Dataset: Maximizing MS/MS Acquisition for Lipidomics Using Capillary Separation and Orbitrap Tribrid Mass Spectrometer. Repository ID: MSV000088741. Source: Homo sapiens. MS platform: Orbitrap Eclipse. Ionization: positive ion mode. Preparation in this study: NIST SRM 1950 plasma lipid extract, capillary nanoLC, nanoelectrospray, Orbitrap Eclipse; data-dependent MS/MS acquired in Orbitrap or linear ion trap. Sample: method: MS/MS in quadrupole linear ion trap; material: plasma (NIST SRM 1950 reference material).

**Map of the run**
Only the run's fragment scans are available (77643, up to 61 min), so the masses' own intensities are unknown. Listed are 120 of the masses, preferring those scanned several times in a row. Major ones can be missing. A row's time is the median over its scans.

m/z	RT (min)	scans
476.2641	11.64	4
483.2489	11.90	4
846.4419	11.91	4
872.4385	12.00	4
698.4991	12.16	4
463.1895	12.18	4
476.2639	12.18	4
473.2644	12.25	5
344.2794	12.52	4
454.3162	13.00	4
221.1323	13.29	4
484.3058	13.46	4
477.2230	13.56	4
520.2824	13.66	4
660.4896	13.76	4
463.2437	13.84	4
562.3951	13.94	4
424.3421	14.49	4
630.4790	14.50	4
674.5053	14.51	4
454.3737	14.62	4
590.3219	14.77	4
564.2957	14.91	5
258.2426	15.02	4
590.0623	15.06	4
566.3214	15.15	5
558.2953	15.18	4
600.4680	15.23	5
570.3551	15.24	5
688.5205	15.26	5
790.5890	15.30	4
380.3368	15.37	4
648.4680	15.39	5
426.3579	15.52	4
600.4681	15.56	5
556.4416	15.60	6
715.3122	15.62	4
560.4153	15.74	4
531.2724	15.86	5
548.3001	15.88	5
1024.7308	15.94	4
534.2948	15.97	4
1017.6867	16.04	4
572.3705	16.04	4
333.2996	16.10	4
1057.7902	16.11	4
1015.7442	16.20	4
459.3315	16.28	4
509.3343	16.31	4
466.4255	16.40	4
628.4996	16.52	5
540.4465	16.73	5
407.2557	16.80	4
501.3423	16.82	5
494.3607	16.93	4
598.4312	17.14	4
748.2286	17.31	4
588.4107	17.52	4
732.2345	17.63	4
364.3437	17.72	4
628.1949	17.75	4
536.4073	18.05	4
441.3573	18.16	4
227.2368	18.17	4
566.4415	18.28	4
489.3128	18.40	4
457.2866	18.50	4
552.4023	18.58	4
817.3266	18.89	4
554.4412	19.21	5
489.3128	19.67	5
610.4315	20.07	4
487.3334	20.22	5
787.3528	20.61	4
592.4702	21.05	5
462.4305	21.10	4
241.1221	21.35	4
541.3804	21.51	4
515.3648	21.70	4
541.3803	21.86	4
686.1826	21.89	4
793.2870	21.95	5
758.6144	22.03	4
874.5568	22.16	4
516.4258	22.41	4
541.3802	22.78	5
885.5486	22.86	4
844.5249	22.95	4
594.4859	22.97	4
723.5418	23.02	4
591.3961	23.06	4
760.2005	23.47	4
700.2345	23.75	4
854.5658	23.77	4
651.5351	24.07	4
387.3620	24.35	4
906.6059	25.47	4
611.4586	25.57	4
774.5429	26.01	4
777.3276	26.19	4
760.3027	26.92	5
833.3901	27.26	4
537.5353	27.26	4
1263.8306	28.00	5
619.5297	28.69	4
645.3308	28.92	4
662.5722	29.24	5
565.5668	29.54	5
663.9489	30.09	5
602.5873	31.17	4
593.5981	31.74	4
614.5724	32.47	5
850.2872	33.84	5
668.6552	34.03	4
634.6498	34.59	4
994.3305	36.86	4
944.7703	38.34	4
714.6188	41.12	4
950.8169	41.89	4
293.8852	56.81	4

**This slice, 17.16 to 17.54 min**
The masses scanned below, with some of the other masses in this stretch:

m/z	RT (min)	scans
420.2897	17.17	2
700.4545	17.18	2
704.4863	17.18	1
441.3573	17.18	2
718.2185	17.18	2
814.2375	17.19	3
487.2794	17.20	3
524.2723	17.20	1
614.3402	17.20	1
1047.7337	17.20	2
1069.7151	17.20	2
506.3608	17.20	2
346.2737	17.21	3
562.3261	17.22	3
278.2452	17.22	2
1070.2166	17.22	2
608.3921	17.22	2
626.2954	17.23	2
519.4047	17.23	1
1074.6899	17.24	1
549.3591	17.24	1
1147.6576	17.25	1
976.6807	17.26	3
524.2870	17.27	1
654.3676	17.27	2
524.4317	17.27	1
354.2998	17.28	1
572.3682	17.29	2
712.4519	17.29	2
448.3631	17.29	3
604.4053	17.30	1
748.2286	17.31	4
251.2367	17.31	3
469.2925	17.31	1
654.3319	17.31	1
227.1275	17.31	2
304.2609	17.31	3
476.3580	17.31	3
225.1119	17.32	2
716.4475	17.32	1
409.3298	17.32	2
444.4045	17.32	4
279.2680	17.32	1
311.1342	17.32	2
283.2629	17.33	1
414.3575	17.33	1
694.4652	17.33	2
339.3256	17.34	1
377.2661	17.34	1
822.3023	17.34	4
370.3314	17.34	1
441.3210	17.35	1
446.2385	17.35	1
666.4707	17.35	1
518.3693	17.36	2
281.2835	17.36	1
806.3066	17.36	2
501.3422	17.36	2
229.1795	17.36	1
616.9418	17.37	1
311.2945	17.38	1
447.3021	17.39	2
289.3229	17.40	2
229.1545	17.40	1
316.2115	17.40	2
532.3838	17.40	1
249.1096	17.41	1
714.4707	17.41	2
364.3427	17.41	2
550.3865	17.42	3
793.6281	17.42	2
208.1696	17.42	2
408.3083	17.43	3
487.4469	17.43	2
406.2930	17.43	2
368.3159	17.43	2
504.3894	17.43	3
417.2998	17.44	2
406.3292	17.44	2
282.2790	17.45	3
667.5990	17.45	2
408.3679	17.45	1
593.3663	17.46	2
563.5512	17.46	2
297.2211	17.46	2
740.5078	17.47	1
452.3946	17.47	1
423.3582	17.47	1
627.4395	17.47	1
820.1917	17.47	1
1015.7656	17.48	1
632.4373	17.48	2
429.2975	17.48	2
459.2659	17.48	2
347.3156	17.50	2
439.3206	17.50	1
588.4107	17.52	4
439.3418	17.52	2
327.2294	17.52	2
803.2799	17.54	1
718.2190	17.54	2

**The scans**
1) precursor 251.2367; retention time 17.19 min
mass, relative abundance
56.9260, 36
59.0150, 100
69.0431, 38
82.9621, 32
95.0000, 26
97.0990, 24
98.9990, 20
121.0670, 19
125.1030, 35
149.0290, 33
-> Composition C17H31O+; not identified further. A better scan would help confirm this.

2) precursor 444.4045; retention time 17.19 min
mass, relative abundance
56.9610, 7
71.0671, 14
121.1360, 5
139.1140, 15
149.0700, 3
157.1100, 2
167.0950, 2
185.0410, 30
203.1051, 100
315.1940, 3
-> Composition C26H54NO4+; not identified further. A better scan would help confirm this.

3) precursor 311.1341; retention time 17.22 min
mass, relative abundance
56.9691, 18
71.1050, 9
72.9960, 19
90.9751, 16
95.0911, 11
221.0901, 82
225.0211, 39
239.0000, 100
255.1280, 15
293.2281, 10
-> Reads as siloxane background ion. A better scan would help confirm this. Confidence 0.93.

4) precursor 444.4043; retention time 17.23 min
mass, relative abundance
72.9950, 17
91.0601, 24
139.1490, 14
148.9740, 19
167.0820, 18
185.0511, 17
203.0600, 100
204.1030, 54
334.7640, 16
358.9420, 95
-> Best ion formula, uncertain: C26H54NO4+. Some main peaks are unassigned, so the spectrum may be mixed.

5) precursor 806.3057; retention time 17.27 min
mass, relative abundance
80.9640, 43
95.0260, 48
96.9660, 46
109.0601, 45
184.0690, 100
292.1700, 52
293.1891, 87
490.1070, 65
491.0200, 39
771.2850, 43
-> No formula scored well. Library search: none.

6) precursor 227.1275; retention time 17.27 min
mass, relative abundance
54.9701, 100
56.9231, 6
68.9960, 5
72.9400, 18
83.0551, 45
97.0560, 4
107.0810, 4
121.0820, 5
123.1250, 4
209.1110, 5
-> Composition C12H19O4+; not identified further. A better scan would help confirm this. Some main peaks are unassigned, so the spectrum may be mixed.

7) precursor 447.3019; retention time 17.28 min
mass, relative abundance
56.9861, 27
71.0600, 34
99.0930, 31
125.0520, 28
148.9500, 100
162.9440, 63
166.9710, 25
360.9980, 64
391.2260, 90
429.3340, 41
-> No formula scored well. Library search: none.

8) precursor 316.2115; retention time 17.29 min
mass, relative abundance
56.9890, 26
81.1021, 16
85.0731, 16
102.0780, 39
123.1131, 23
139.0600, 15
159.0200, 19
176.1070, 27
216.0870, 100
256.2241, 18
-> Best ion formula, uncertain: C16H30NO5+.

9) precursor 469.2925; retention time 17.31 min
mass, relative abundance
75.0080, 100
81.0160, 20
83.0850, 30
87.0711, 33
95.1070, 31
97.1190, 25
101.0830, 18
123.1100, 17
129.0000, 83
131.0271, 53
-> No formula scored well. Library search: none.

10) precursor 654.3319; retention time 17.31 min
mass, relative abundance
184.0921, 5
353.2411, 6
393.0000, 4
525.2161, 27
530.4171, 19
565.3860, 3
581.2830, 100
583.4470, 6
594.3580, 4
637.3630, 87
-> Best ion formula, uncertain: C33H54NO8P2+. A better scan would help confirm this.

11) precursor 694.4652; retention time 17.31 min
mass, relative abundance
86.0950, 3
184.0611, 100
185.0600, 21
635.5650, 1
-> Best ion formula, uncertain: C35H69NO10P+. A better scan would help confirm this.

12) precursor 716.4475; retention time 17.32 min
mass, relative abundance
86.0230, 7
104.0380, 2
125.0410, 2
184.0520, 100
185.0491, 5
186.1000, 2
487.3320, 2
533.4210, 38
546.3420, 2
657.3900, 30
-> Tentatively the lipid PS 29:0 (C35H68NO10P, [M+Na]+). This ion alone may not settle the call. Confidence 0.63.
Annotated peaks: 86.0230 C3H4NO2+

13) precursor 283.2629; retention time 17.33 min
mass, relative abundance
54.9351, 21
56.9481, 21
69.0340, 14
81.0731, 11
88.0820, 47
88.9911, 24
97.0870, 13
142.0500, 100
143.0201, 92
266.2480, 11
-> No formula scored well. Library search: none.

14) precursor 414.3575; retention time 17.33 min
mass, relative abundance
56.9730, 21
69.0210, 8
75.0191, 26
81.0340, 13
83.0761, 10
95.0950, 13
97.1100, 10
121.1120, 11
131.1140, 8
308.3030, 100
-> Best ion formula, uncertain: C24H48NO4+. Some main peaks are unassigned, so the spectrum may be mixed.

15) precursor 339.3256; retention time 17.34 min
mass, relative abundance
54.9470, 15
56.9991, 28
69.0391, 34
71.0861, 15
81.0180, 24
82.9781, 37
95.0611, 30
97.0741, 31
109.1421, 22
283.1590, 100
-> Best ion formula, uncertain: C22H43O2+. Some main peaks are unassigned, so the spectrum may be mixed.

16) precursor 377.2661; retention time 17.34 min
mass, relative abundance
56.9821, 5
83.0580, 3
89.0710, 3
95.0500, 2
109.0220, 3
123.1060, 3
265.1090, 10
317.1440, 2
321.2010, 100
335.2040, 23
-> Best ion formula, uncertain: C21H38NaO4+. This ion alone may not settle the call.

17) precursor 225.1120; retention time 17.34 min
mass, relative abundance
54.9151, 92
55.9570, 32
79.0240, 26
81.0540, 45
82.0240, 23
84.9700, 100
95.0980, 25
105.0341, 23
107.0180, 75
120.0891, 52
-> Composition C12H17O4+; not identified further. A better scan would help confirm this. Some main peaks are unassigned, so the spectrum may be mixed.

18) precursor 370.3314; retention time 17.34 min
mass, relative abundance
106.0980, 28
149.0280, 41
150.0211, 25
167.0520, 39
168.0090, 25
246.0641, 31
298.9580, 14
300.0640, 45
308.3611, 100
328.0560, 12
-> Best ion formula, uncertain: C22H44NO3+. Some main peaks are unassigned, so the spectrum may be mixed.

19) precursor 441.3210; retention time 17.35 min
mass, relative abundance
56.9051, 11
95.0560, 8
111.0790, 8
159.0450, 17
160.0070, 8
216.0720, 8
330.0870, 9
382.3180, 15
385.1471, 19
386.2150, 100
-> No formula scored well. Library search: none.

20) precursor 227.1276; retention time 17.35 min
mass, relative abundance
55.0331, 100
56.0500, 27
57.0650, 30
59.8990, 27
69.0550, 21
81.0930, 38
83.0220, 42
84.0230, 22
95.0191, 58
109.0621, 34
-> Composition C12H19O4+; not identified further. A better scan would help confirm this. Some main peaks are unassigned, so the spectrum may be mixed.

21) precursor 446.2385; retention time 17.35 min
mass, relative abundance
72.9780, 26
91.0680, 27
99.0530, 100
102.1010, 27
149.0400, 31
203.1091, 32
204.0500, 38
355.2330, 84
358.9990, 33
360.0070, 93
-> No formula scored well. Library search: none.

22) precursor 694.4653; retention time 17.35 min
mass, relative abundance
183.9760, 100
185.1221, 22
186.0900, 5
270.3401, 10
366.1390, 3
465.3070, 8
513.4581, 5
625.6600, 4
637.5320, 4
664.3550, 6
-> Comes out with scan 12, and the two masses fit one molecule, C35H68NO10P, as [M+Na]+ there and [M+H]+ here. That would make the ion C35H69NO10P+.
Annotated peaks: 186.0900 C12H12NO+

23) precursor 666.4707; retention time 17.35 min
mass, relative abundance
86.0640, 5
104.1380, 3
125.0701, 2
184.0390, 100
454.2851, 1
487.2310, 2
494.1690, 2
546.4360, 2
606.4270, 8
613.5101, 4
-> Best ion formula, uncertain: C34H69NO9P+. Confidence 0.57.
Annotated peaks: 184.0390 C11H6NO2+

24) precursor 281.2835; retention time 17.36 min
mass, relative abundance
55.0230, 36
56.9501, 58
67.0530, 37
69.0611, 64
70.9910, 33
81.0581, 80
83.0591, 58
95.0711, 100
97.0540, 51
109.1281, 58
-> No formula scored well. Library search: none.

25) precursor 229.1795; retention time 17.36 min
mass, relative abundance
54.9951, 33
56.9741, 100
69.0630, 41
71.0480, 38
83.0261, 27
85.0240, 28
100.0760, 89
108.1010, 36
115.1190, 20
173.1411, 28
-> No formula scored well. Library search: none.

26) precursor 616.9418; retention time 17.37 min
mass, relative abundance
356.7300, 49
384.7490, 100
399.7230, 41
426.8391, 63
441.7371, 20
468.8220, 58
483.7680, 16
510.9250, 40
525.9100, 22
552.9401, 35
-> Reads as inorganic or metal-containing ion. Confidence 0.65.

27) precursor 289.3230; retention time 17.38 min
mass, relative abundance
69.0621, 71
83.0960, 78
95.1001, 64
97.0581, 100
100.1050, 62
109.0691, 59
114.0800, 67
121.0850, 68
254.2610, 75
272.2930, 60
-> No formula scored well. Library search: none.

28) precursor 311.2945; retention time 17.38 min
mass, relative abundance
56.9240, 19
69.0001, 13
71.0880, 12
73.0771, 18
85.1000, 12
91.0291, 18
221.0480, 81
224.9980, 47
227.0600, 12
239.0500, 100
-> Best ion formula, uncertain: C20H39O2+. Some main peaks are unassigned, so the spectrum may be mixed.

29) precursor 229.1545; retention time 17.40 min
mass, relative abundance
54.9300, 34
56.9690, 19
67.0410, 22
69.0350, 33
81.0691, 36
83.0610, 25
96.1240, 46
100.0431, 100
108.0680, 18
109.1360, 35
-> No formula scored well. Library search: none.

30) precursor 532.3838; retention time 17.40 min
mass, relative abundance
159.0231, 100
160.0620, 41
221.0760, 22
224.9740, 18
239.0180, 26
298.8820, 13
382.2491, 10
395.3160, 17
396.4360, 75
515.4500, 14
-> Best ion formula, uncertain: C28H54NO8+.

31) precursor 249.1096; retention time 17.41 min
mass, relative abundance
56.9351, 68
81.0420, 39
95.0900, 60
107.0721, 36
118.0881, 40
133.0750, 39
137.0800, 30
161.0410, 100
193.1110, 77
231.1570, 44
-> Composition C12H18NaO4+; not identified further. This ion alone may not settle the call. Some main peaks are unassigned, so the spectrum may be mixed.

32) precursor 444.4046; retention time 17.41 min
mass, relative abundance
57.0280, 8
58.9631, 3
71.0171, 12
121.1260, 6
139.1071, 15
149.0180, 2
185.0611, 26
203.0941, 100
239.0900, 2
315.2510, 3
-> Composition C26H54NO4+; not identified further. A better scan would help confirm this.

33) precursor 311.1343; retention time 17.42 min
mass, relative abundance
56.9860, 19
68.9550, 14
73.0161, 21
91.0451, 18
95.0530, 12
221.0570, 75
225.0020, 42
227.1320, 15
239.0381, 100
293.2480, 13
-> Reads as siloxane background ion. A better scan would help confirm this. Confidence 0.93.

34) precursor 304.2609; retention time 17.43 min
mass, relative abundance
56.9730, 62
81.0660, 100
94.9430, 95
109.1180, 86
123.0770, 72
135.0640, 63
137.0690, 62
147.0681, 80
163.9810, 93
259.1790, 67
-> Best ion formula, uncertain: C18H35NNaO+. This ion alone may not settle the call. Some main peaks are unassigned, so the spectrum may be mixed.

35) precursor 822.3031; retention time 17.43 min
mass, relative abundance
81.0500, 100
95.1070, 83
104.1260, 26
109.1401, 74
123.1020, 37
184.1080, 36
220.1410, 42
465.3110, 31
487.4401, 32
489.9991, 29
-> No formula scored well. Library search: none.

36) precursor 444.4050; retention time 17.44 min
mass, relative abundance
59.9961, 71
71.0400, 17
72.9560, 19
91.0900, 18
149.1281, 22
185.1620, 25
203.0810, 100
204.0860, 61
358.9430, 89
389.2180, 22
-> Composition C26H54NO4+; not identified further. A better scan would help confirm this. Some main peaks are unassigned, so the spectrum may be mixed.

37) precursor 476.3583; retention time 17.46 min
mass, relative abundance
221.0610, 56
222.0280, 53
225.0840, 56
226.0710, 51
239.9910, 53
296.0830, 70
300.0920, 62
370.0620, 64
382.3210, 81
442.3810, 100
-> Reads as siloxane background ion. A better scan would help confirm this. Confidence 0.93.

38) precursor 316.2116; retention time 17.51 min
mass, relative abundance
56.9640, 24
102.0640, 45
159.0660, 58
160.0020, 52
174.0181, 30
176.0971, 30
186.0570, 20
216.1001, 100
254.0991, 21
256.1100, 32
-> Best ion formula, uncertain: C16H30NO5+. A better scan would help confirm this.

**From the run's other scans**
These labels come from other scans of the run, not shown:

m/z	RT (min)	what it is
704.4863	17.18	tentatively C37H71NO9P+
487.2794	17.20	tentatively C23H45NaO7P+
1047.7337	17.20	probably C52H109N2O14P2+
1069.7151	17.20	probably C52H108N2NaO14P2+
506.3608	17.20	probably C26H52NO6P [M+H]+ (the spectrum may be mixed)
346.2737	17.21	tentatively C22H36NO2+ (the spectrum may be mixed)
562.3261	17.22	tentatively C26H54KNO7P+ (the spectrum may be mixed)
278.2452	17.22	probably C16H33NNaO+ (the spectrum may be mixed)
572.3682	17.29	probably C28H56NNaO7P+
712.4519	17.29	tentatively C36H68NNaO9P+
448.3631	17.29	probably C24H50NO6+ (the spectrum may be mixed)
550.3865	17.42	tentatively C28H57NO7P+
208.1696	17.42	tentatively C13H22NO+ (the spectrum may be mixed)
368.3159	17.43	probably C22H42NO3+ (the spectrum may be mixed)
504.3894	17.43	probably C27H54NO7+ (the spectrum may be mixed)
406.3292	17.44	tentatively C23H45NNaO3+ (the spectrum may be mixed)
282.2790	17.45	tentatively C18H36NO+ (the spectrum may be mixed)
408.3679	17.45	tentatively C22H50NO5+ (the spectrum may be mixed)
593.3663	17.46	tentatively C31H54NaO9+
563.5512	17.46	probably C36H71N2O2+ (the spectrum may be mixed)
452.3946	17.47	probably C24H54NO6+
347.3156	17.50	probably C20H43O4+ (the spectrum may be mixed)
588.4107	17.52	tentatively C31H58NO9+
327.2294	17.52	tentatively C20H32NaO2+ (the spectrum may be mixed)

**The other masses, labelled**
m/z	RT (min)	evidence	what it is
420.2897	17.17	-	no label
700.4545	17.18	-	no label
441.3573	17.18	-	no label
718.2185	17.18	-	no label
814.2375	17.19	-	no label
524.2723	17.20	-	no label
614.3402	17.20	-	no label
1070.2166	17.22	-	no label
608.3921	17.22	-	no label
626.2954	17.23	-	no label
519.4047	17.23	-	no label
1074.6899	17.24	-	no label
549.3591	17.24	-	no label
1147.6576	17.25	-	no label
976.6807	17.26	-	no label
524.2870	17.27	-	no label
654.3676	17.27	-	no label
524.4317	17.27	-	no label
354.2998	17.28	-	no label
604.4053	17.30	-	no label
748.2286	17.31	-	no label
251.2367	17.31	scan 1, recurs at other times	probably C17H31O+ (perhaps background, or a peak's tail)
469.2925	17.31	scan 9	no label
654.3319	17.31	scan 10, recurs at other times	tentatively C33H54NO8P2+ (perhaps background, or a peak's tail)
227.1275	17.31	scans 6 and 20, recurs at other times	probably C12H19O4+ (the spectrum may be mixed) (perhaps background, or a peak's tail)
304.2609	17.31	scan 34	tentatively C18H35NNaO+ (the spectrum may be mixed)
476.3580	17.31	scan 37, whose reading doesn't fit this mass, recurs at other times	no label (perhaps background, or a peak's tail)
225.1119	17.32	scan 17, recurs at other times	probably C12H17O4+ (the spectrum may be mixed) (perhaps background, or a peak's tail)
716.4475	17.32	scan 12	tentatively PS 29:0, C35H68NO10P [M+Na]+
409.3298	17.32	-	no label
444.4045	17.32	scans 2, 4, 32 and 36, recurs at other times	probably C26H54NO4+ (perhaps background, or a peak's tail)
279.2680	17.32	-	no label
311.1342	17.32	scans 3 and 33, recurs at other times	probably a siloxane background ion (perhaps background, or a peak's tail)
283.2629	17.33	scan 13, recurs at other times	no label (perhaps background, or a peak's tail)
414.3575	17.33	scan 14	tentatively C24H48NO4+ (the spectrum may be mixed)
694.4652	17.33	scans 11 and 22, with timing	probably [M+H]+ of the molecule that gives 716.4475 (tentatively PS 29:0)
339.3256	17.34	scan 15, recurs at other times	tentatively C22H43O2+ (the spectrum may be mixed) (perhaps background, or a peak's tail)
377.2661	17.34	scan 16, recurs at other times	tentatively C21H38NaO4+ (perhaps background, or a peak's tail)
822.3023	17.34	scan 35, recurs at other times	no label (perhaps background, or a peak's tail)
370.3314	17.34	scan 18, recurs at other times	tentatively C22H44NO3+ (the spectrum may be mixed) (perhaps background, or a peak's tail)
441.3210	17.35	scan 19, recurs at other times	no label (perhaps background, or a peak's tail)
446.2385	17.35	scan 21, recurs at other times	no label (perhaps background, or a peak's tail)
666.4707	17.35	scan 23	tentatively C34H69NO9P+
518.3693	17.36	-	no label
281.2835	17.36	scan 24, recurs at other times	no label (perhaps background, or a peak's tail)
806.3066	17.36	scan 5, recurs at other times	no label (perhaps background, or a peak's tail)
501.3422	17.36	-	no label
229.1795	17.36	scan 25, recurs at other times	no label (perhaps background, or a peak's tail)
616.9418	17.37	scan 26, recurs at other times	probably an inorganic or metal-containing ion (perhaps background, or a peak's tail)
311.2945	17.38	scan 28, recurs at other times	tentatively C20H39O2+ (the spectrum may be mixed) (perhaps background, or a peak's tail)
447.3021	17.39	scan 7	no label
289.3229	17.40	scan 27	no label
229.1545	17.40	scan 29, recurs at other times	no label (perhaps background, or a peak's tail)
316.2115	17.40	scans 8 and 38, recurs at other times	tentatively C16H30NO5+ (perhaps background, or a peak's tail)
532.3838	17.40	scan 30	tentatively C28H54NO8+
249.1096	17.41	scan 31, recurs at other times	probably C12H18NaO4+ (the spectrum may be mixed) (perhaps background, or a peak's tail)
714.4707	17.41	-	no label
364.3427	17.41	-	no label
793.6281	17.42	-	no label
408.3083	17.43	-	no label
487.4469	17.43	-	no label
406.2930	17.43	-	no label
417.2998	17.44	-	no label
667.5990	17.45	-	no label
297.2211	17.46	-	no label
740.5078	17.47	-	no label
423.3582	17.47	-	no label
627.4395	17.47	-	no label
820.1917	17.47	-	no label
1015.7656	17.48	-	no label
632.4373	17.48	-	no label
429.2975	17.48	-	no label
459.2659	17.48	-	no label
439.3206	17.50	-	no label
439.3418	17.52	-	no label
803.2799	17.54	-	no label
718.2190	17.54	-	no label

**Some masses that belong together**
- At 17.32 min, 2 masses probably come from one molecule, tentatively PS 29:0 (C35H68NO10P): 716.4475 [M+Na]+ and 694.4652 [M+H]+.